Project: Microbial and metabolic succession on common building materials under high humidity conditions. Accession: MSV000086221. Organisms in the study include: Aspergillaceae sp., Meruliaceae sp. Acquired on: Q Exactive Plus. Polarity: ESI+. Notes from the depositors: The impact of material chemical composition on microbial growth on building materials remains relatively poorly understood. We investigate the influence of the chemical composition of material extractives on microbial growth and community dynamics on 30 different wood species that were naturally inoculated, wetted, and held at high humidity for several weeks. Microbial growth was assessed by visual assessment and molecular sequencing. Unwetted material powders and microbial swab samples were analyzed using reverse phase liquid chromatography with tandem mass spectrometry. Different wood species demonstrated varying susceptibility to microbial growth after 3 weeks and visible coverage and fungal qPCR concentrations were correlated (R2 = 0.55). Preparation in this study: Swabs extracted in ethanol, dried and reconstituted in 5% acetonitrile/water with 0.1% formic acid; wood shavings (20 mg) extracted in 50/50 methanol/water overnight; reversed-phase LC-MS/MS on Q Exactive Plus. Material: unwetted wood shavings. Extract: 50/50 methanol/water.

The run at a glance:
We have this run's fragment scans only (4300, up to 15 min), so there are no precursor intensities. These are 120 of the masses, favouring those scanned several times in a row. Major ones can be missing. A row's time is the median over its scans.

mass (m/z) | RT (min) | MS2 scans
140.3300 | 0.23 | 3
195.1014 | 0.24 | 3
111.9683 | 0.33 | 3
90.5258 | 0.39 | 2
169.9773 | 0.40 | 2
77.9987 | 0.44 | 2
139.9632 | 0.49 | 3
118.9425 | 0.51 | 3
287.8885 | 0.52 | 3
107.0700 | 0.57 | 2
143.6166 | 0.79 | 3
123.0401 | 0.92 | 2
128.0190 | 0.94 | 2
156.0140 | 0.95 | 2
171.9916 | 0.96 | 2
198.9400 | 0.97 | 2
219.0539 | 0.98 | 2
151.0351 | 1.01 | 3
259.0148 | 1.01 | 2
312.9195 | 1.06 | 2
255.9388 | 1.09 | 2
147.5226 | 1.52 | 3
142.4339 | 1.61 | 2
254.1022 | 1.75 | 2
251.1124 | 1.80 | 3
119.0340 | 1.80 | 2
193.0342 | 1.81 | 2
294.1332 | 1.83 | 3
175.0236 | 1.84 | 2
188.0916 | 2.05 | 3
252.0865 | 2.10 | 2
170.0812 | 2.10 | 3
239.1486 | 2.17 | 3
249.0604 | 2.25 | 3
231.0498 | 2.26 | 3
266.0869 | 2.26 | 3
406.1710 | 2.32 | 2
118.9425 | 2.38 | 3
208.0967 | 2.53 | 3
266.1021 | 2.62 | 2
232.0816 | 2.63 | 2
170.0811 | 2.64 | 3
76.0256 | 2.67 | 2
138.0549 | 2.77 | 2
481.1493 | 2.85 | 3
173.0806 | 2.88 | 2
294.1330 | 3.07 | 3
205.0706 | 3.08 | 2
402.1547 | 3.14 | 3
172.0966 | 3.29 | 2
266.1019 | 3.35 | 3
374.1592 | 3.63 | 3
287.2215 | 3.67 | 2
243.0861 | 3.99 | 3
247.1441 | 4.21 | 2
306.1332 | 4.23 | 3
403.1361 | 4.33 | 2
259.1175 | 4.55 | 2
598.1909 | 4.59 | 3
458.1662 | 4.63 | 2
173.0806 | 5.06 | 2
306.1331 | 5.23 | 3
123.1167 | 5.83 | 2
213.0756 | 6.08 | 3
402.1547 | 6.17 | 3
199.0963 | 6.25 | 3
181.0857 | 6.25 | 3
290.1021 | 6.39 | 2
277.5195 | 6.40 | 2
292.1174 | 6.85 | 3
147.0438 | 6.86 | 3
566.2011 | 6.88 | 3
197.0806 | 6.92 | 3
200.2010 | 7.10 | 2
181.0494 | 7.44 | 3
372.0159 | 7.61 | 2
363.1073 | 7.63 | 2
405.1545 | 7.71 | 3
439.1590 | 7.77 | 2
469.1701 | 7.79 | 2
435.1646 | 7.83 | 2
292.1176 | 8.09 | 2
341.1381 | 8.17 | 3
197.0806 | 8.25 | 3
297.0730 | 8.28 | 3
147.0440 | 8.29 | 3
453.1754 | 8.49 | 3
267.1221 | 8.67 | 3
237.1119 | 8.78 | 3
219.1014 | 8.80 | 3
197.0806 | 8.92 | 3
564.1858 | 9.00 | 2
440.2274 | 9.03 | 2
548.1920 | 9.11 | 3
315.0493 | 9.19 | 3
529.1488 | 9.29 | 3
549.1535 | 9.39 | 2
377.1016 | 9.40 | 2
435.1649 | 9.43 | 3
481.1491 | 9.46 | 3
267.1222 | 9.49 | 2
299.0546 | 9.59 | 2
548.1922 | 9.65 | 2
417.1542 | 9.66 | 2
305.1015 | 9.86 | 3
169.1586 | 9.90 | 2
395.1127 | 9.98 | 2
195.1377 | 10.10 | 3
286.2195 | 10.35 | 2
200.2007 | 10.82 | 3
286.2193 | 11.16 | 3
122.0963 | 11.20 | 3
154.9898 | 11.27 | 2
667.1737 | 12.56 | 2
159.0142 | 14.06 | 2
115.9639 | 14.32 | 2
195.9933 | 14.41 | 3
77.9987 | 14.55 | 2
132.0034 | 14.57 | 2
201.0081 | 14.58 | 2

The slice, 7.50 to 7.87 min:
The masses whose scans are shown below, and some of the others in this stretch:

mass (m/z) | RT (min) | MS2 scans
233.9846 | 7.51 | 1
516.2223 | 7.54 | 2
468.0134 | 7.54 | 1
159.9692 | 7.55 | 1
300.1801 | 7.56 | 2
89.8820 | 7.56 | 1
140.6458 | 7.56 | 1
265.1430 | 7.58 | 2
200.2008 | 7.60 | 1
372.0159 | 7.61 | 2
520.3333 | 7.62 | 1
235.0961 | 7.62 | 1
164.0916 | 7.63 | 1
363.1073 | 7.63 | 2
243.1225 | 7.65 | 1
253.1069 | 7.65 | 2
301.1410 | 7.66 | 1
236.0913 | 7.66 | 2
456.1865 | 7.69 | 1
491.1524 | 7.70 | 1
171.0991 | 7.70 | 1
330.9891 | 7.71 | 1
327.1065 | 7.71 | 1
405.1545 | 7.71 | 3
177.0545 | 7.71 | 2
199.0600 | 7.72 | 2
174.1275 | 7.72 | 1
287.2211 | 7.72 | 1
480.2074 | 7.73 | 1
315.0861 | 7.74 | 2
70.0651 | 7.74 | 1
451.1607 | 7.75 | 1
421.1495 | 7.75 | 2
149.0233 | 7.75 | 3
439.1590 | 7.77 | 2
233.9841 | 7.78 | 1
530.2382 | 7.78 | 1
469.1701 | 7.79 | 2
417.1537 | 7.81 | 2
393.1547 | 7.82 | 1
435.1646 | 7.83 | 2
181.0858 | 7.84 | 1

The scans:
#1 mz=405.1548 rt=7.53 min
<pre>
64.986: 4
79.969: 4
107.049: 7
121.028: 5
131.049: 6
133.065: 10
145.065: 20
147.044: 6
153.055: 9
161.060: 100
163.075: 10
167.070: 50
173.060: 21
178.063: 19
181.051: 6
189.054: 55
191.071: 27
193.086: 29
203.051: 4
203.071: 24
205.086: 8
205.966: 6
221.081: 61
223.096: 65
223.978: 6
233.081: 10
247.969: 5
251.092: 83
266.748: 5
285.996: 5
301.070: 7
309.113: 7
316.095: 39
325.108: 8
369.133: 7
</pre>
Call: C21H25O8+; most likely C21H24O8 as [M+H]+. No structure assigned.
Peak formulas, by exact mass:
  m/z 369.133 C21H21O6+
  m/z 325.108 C19H17O5+
  m/z 316.095 C17H16O6+•
  m/z 301.070 C16H13O6+
  m/z 251.092 C13H15O5+
  m/z 233.081 C13H13O4+
  m/z 223.096 C12H15O4+
  m/z 221.081 C12H13O4+
  m/z 205.086 C12H13O3+
  m/z 203.071 C12H11O3+
  m/z 193.086 C11H13O3+
  m/z 191.071 C11H11O3+
  m/z 189.054 C11H9O3+
  m/z 178.063 C10H10O3+•
  m/z 173.060 C11H9O2+
  m/z 167.070 C9H11O3+
  m/z 163.075 C10H11O2+
  m/z 161.060 C10H9O2+
  m/z 153.055 C8H9O3+
  m/z 147.044 C9H7O2+
  m/z 145.065 C10H9O+
  m/z 133.065 C9H9O+
  m/z 131.049 C9H7O+
  m/z 121.028 C7H5O2+
  m/z 107.049 C7H7O+

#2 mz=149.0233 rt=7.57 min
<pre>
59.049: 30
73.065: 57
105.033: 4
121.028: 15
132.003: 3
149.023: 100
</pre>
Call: Composition C8H5O3+; not identified further. Possibly formed in the source.

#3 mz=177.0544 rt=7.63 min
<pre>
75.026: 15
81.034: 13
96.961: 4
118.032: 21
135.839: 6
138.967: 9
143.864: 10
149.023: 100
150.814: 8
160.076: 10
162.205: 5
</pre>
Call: Likely Monoethyl phthalate, CCOC(=O)c1ccccc1C(=O)O or a close isomer (C10H10O4, [M+H-H2O]+).
Possible structures for C10H10O4 [M+H-H2O]+ (probability):
  Monoethyl phthalate, CCOC(=O)c1ccccc1C(=O)O, p=0.18
  not listed, p=0.82
Peak formulas, by exact mass:
  m/z 149.023 C8H5O3+
  m/z 81.034 C5H5O+

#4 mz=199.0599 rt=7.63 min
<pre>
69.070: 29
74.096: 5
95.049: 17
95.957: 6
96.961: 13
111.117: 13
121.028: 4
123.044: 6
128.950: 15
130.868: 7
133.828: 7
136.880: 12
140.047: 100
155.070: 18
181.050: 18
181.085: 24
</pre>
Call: C9H11O5+; most likely C9H10O5 as [M+H]+. No structure assigned.
Possible structures for C9H10O5 [M+H]+ (probability):
  Syringic acid, COc1cc(C(=O)O)cc(OC)c1O, p=0.16
  3-Hydroxy-4,5-dimethoxybenzoic acid, COc1cc(C(=O)O)cc(O)c1OC, p=0.14
  not listed, p=0.70
Peak formulas, by exact mass:
  m/z 181.050 C9H9O4+
  m/z 155.070 C8H11O3+
  m/z 140.047 C7H8O3+•
  m/z 123.044 C7H7O2+
  m/z 121.028 C7H5O2+
  m/z 95.049 C6H7O+
  m/z 69.070 C5H9+

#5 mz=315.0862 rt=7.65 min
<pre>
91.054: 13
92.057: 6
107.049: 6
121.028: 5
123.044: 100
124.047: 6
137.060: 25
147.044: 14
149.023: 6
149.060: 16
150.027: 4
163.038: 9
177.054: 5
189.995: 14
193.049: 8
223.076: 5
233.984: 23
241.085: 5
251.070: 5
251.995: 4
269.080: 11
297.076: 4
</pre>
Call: C17H15O6+; most likely C17H14O6 as [M+H]+. No structure assigned.
Peak formulas, by exact mass:
  m/z 297.076 C17H13O5+
  m/z 269.080 C16H13O4+
  m/z 251.070 C16H11O3+
  m/z 241.085 C15H13O3+
  m/z 223.076 C15H11O2+
  m/z 193.049 C10H9O4+
  m/z 177.054 C10H9O3+
  m/z 163.038 C9H7O3+
  m/z 149.060 C9H9O2+
  m/z 149.023 C8H5O3+
  m/z 147.044 C9H7O2+
  m/z 137.060 C8H9O2+
  m/z 123.044 C7H7O2+
  m/z 121.028 C7H5O2+
  m/z 107.049 C7H7O+
  m/z 91.054 C7H7+

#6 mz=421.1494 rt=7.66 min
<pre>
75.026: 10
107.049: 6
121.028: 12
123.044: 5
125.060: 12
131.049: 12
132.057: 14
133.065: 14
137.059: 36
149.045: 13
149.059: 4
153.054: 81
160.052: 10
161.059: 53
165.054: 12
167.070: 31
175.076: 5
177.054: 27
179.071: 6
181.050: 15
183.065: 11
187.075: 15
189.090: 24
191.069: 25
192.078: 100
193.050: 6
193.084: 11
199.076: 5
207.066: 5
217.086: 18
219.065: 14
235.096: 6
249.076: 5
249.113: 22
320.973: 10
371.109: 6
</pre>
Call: Composition C21H25O9+; not identified further.
Peak formulas, by exact mass:
  m/z 249.113 C14H17O4+
  m/z 249.076 C13H13O5+
  m/z 235.096 C13H15O4+
  m/z 219.065 C12H11O4+
  m/z 217.086 C13H13O3+
  m/z 207.066 C11H11O4+
  m/z 199.076 C13H11O2+
  m/z 193.050 C10H9O4+
  m/z 192.078 C11H12O3+•
  m/z 191.069 C11H11O3+
  m/z 189.090 C12H13O2+
  m/z 187.075 C12H11O2+
  m/z 183.065 C9H11O4+
  m/z 181.050 C9H9O4+
  m/z 179.071 C10H11O3+
  m/z 177.054 C10H9O3+
  m/z 175.076 C11H11O2+
  m/z 167.070 C9H11O3+
  m/z 165.054 C9H9O3+
  m/z 161.059 C10H9O2+
  m/z 160.052 C10H8O2+•
  m/z 153.054 C8H9O3+
  m/z 149.059 C9H9O2+
  m/z 149.045 C5H9O5+
  m/z 137.059 C8H9O2+
  m/z 133.065 C9H9O+
  m/z 132.057 C9H8O+•
  m/z 131.049 C9H7O+
  m/z 125.060 C7H9O2+
  m/z 123.044 C7H7O2+
  m/z 121.028 C7H5O2+
  m/z 107.049 C7H7O+

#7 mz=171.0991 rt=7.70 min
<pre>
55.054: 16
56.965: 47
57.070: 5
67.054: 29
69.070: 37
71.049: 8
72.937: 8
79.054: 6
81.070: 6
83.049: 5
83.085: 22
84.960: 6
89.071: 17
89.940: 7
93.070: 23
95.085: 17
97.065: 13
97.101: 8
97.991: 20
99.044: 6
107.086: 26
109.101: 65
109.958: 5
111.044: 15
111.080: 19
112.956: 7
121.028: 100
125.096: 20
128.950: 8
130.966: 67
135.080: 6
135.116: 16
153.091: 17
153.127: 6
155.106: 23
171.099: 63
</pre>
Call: Composition C7H16NaO3+; not identified further. This ion alone may not settle the call. Some main peaks are unassigned, so the spectrum may be mixed.

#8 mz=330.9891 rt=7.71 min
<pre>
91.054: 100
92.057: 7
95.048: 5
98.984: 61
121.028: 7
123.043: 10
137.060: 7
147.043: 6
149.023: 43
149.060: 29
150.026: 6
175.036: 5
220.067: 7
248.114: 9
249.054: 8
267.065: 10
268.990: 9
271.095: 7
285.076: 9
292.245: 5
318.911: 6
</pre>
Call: Low-mass fragments fit 91.054 C7H7+.

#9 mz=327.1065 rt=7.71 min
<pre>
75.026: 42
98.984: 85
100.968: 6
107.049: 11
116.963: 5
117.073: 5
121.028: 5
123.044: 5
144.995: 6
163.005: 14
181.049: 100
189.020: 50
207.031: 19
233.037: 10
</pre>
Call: Neutral losses: C6H10O4 to 181.049. Low-mass fragments fit 107.049 C7H7O+.

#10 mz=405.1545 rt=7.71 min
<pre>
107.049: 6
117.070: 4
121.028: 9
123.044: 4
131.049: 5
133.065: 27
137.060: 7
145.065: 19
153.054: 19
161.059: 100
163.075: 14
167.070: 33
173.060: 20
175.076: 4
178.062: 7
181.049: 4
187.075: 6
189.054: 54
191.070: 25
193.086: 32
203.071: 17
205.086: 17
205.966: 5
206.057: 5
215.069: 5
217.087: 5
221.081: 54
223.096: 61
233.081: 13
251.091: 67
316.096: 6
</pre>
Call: C21H25O8+; most likely C21H24O8 as [M+H]+. No structure assigned.
Peak formulas, by exact mass:
  m/z 251.091 C13H15O5+
  m/z 233.081 C13H13O4+
  m/z 223.096 C12H15O4+
  m/z 221.081 C12H13O4+
  m/z 217.087 C13H13O3+
  m/z 205.086 C12H13O3+
  m/z 203.071 C12H11O3+
  m/z 193.086 C11H13O3+
  m/z 191.070 C11H11O3+
  m/z 189.054 C11H9O3+
  m/z 187.075 C12H11O2+
  m/z 181.049 C9H9O4+
  m/z 175.076 C11H11O2+
  m/z 173.060 C11H9O2+
  m/z 167.070 C9H11O3+
  m/z 163.075 C10H11O2+
  m/z 161.059 C10H9O2+
  m/z 153.054 C8H9O3+
  m/z 145.065 C10H9O+
  m/z 137.060 C8H9O2+
  m/z 133.065 C9H9O+
  m/z 131.049 C9H7O+
  m/z 123.044 C7H7O2+
  m/z 121.028 C7H5O2+
  m/z 117.070 C9H9+
  m/z 107.049 C7H7O+

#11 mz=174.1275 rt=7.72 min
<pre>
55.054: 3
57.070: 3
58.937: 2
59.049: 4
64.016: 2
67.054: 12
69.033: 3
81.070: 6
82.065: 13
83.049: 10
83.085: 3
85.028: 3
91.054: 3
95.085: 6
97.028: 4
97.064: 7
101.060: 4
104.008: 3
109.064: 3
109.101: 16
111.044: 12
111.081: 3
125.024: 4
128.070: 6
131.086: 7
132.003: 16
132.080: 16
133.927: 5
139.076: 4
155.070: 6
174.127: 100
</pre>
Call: Tentative composition C12H16N+.

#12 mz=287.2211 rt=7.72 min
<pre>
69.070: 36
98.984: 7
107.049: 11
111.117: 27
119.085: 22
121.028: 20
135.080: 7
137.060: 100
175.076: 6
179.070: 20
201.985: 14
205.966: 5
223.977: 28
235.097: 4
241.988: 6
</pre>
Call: [M+H]+ of C16H30O4, probably 2,2,4-Trimethyl-1,3-pentadienol diisobutyrate, CC(C)C(=O)OCC(C)(C)C(OC(=O)C(C)C)C(C)C. Likely class: Carboxylic acids and derivatives. This scan alone may not settle the call.
Possible structures for C16H30O4 [M+H]+ (probability):
  2,2,4-Trimethyl-1,3-pentadienol diisobutyrate, CC(C)C(=O)OCC(C)(C)C(OC(=O)C(C)C)C(C)C, p=0.88
  not listed, p=0.12
Peak formulas, by exact mass:
  m/z 137.060 C8H9O2+
  m/z 135.080 C9H11O+
  m/z 119.085 C9H11+
  m/z 111.117 C8H15+
  m/z 107.049 C7H7O+
  m/z 69.070 C5H9+

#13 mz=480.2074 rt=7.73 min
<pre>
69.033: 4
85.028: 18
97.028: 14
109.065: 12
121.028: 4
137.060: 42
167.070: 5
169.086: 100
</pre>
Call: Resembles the [M+NH4]+ spectrum of Primeverin (COC(=O)c1ccc(OC)cc1OC1OC(COC2OCC(O)C(O)C2O)C(O)C(O)C1O, m/z 494.1868); the precursor differs by +H2 -O. Ion C20H34NO12+, neutral C20H30O12. The link is tentative.
Peak formulas, by exact mass:
  m/z 169.086 C9H13O3+
  m/z 137.060 C8H9O2+
  m/z 109.065 C7H9O+
  m/z 97.028 C5H5O2+
  m/z 85.028 C4H5O2+

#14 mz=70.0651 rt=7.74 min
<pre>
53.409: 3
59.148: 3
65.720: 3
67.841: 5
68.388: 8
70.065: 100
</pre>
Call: Composition C4H8N+; not identified further. Possibly formed in the source.

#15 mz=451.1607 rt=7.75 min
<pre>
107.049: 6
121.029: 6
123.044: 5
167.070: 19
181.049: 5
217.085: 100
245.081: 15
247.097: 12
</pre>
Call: Tentative composition C22H27O10+. This ion alone may not settle the call.
Peak formulas, by exact mass:
  m/z 247.097 C14H15O4+
  m/z 245.081 C14H13O4+
  m/z 217.085 C13H13O3+
  m/z 181.049 C9H9O4+
  m/z 167.070 C9H11O3+
  m/z 123.044 C7H7O2+
  m/z 121.029 C7H5O2+
  m/z 107.049 C7H7O+

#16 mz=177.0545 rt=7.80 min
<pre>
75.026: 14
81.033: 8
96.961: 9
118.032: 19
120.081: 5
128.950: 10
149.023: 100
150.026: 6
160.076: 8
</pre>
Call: Tentative composition C10H9O3+. Possibly formed in the source.
Peak formulas, by exact mass:
  m/z 149.023 C8H5O3+
  m/z 81.033 C5H5O+

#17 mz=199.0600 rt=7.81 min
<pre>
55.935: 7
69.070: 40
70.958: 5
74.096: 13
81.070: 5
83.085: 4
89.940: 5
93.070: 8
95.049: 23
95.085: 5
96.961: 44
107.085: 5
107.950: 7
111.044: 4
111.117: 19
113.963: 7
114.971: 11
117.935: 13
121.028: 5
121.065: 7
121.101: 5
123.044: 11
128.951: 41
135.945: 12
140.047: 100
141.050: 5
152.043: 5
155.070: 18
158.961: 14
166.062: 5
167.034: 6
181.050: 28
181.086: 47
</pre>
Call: C9H11O5+; most likely C9H10O5 as [M+H]+. No structure assigned.
Possible structures for C9H10O5 [M+H]+ (probability):
  Syringic acid, COc1cc(C(=O)O)cc(OC)c1O, p=0.16
  3-Hydroxy-4,5-dimethoxybenzoic acid, COc1cc(C(=O)O)cc(O)c1OC, p=0.14
  not listed, p=0.70
Peak formulas, by exact mass:
  m/z 181.050 C9H9O4+
  m/z 167.034 C8H7O4+
  m/z 155.070 C8H11O3+
  m/z 140.047 C7H8O3+•
  m/z 123.044 C7H7O2+
  m/z 121.065 C8H9O+
  m/z 121.028 C7H5O2+
  m/z 111.044 C6H7O2+
  m/z 95.049 C6H7O+
  m/z 93.070 C7H9+
  m/z 83.085 C6H11+
  m/z 81.070 C6H9+
  m/z 69.070 C5H9+

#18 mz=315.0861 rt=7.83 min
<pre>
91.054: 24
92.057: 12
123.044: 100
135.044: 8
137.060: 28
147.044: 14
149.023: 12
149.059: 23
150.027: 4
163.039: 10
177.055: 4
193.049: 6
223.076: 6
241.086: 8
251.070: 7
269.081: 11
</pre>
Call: C17H15O6+; most likely C17H14O6 as [M+H]+. No structure assigned.
Peak formulas, by exact mass:
  m/z 269.081 C16H13O4+
  m/z 251.070 C16H11O3+
  m/z 241.086 C15H13O3+
  m/z 193.049 C10H9O4+
  m/z 177.055 C10H9O3+
  m/z 163.039 C9H7O3+
  m/z 149.059 C9H9O2+
  m/z 149.023 C8H5O3+
  m/z 147.044 C9H7O2+
  m/z 137.060 C8H9O2+
  m/z 135.044 C8H7O2+
  m/z 123.044 C7H7O2+
  m/z 91.054 C7H7+

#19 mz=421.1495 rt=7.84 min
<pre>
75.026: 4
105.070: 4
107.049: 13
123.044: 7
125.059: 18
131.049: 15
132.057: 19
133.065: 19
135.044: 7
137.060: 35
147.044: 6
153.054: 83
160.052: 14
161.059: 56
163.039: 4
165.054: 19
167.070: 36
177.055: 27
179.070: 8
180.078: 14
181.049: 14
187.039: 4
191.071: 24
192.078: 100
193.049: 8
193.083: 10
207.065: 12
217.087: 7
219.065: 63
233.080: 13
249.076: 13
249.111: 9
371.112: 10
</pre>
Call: Composition C21H25O9+; not identified further.
Peak formulas, by exact mass:
  m/z 371.112 C20H19O7+
  m/z 249.111 C14H17O4+
  m/z 249.076 C13H13O5+
  m/z 233.080 C13H13O4+
  m/z 219.065 C12H11O4+
  m/z 207.065 C11H11O4+
  m/z 193.049 C10H9O4+
  m/z 192.078 C11H12O3+•
  m/z 191.071 C11H11O3+
  m/z 187.039 C11H7O3+
  m/z 181.049 C9H9O4+
  m/z 180.078 C10H12O3+•
  m/z 179.070 C10H11O3+
  m/z 177.055 C10H9O3+
  m/z 167.070 C9H11O3+
  m/z 165.054 C9H9O3+
  m/z 163.039 C9H7O3+
  m/z 161.059 C10H9O2+
  m/z 160.052 C10H8O2+•
  m/z 153.054 C8H9O3+
  m/z 147.044 C9H7O2+
  m/z 137.060 C8H9O2+
  m/z 135.044 C8H7O2+
  m/z 133.065 C9H9O+
  m/z 132.057 C9H8O+•
  m/z 131.049 C9H7O+
  m/z 125.059 C7H9O2+
  m/z 123.044 C7H7O2+
  m/z 107.049 C7H7O+
  m/z 105.070 C8H9+

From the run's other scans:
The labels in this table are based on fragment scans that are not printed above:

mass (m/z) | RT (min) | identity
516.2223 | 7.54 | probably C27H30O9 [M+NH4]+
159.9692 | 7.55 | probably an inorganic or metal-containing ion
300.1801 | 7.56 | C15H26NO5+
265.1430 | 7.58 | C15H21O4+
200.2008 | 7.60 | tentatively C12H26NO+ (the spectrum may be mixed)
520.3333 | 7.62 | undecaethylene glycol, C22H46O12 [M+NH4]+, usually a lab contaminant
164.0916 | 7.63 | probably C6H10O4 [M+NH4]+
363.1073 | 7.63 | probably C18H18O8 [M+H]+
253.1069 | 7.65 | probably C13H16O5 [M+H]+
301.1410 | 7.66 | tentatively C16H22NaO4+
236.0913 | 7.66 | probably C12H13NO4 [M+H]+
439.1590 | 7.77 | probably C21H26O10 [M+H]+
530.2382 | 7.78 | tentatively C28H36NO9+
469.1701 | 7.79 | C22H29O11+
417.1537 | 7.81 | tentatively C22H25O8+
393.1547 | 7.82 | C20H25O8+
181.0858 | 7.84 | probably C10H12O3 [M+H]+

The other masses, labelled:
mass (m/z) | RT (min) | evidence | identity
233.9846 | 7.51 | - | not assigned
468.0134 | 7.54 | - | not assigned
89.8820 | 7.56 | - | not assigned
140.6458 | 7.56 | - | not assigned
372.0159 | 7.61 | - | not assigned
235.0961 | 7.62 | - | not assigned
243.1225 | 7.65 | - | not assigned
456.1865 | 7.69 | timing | probably [M+NH4]+ of the molecule that gives 439.1590 (C21H26O10)
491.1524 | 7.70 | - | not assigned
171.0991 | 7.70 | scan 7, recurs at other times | probably C7H16NaO3+ (the spectrum may be mixed) (perhaps background, or a peak's tail)
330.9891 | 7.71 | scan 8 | not assigned
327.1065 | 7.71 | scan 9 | not assigned
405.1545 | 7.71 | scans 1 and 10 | probably C21H24O8 [M+H]+
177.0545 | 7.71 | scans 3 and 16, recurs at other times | likely Monoethyl phthalate or an isomer, C10H10O4 [M+H-H2O]+, usually a lab contaminant (perhaps background, or a peak's tail)
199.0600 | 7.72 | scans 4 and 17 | probably C9H10O5 [M+H]+
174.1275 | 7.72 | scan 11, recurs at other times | tentatively C12H16N+ (perhaps background, or a peak's tail)
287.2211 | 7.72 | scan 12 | likely 2,2,4-Trimethyl-1,3-pentadienol diisobutyrate, C16H30O4 [M+H]+, usually a lab contaminant
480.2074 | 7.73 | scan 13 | probably C20H30O12 [M+NH4]+
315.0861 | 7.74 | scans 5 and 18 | probably C17H14O6 [M+H]+
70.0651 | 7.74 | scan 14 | probably C4H8N+
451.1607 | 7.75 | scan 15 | tentatively C22H27O10+
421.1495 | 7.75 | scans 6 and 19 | C21H25O9+
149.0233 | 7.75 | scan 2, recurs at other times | probably C8H5O3+ (perhaps background, or a peak's tail)
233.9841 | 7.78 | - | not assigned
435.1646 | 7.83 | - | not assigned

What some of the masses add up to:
- At 7.77 min, 2 masses probably come from one molecule, C21H26O10: 439.1590 [M+H]+ and 456.1865 [M+NH4]+.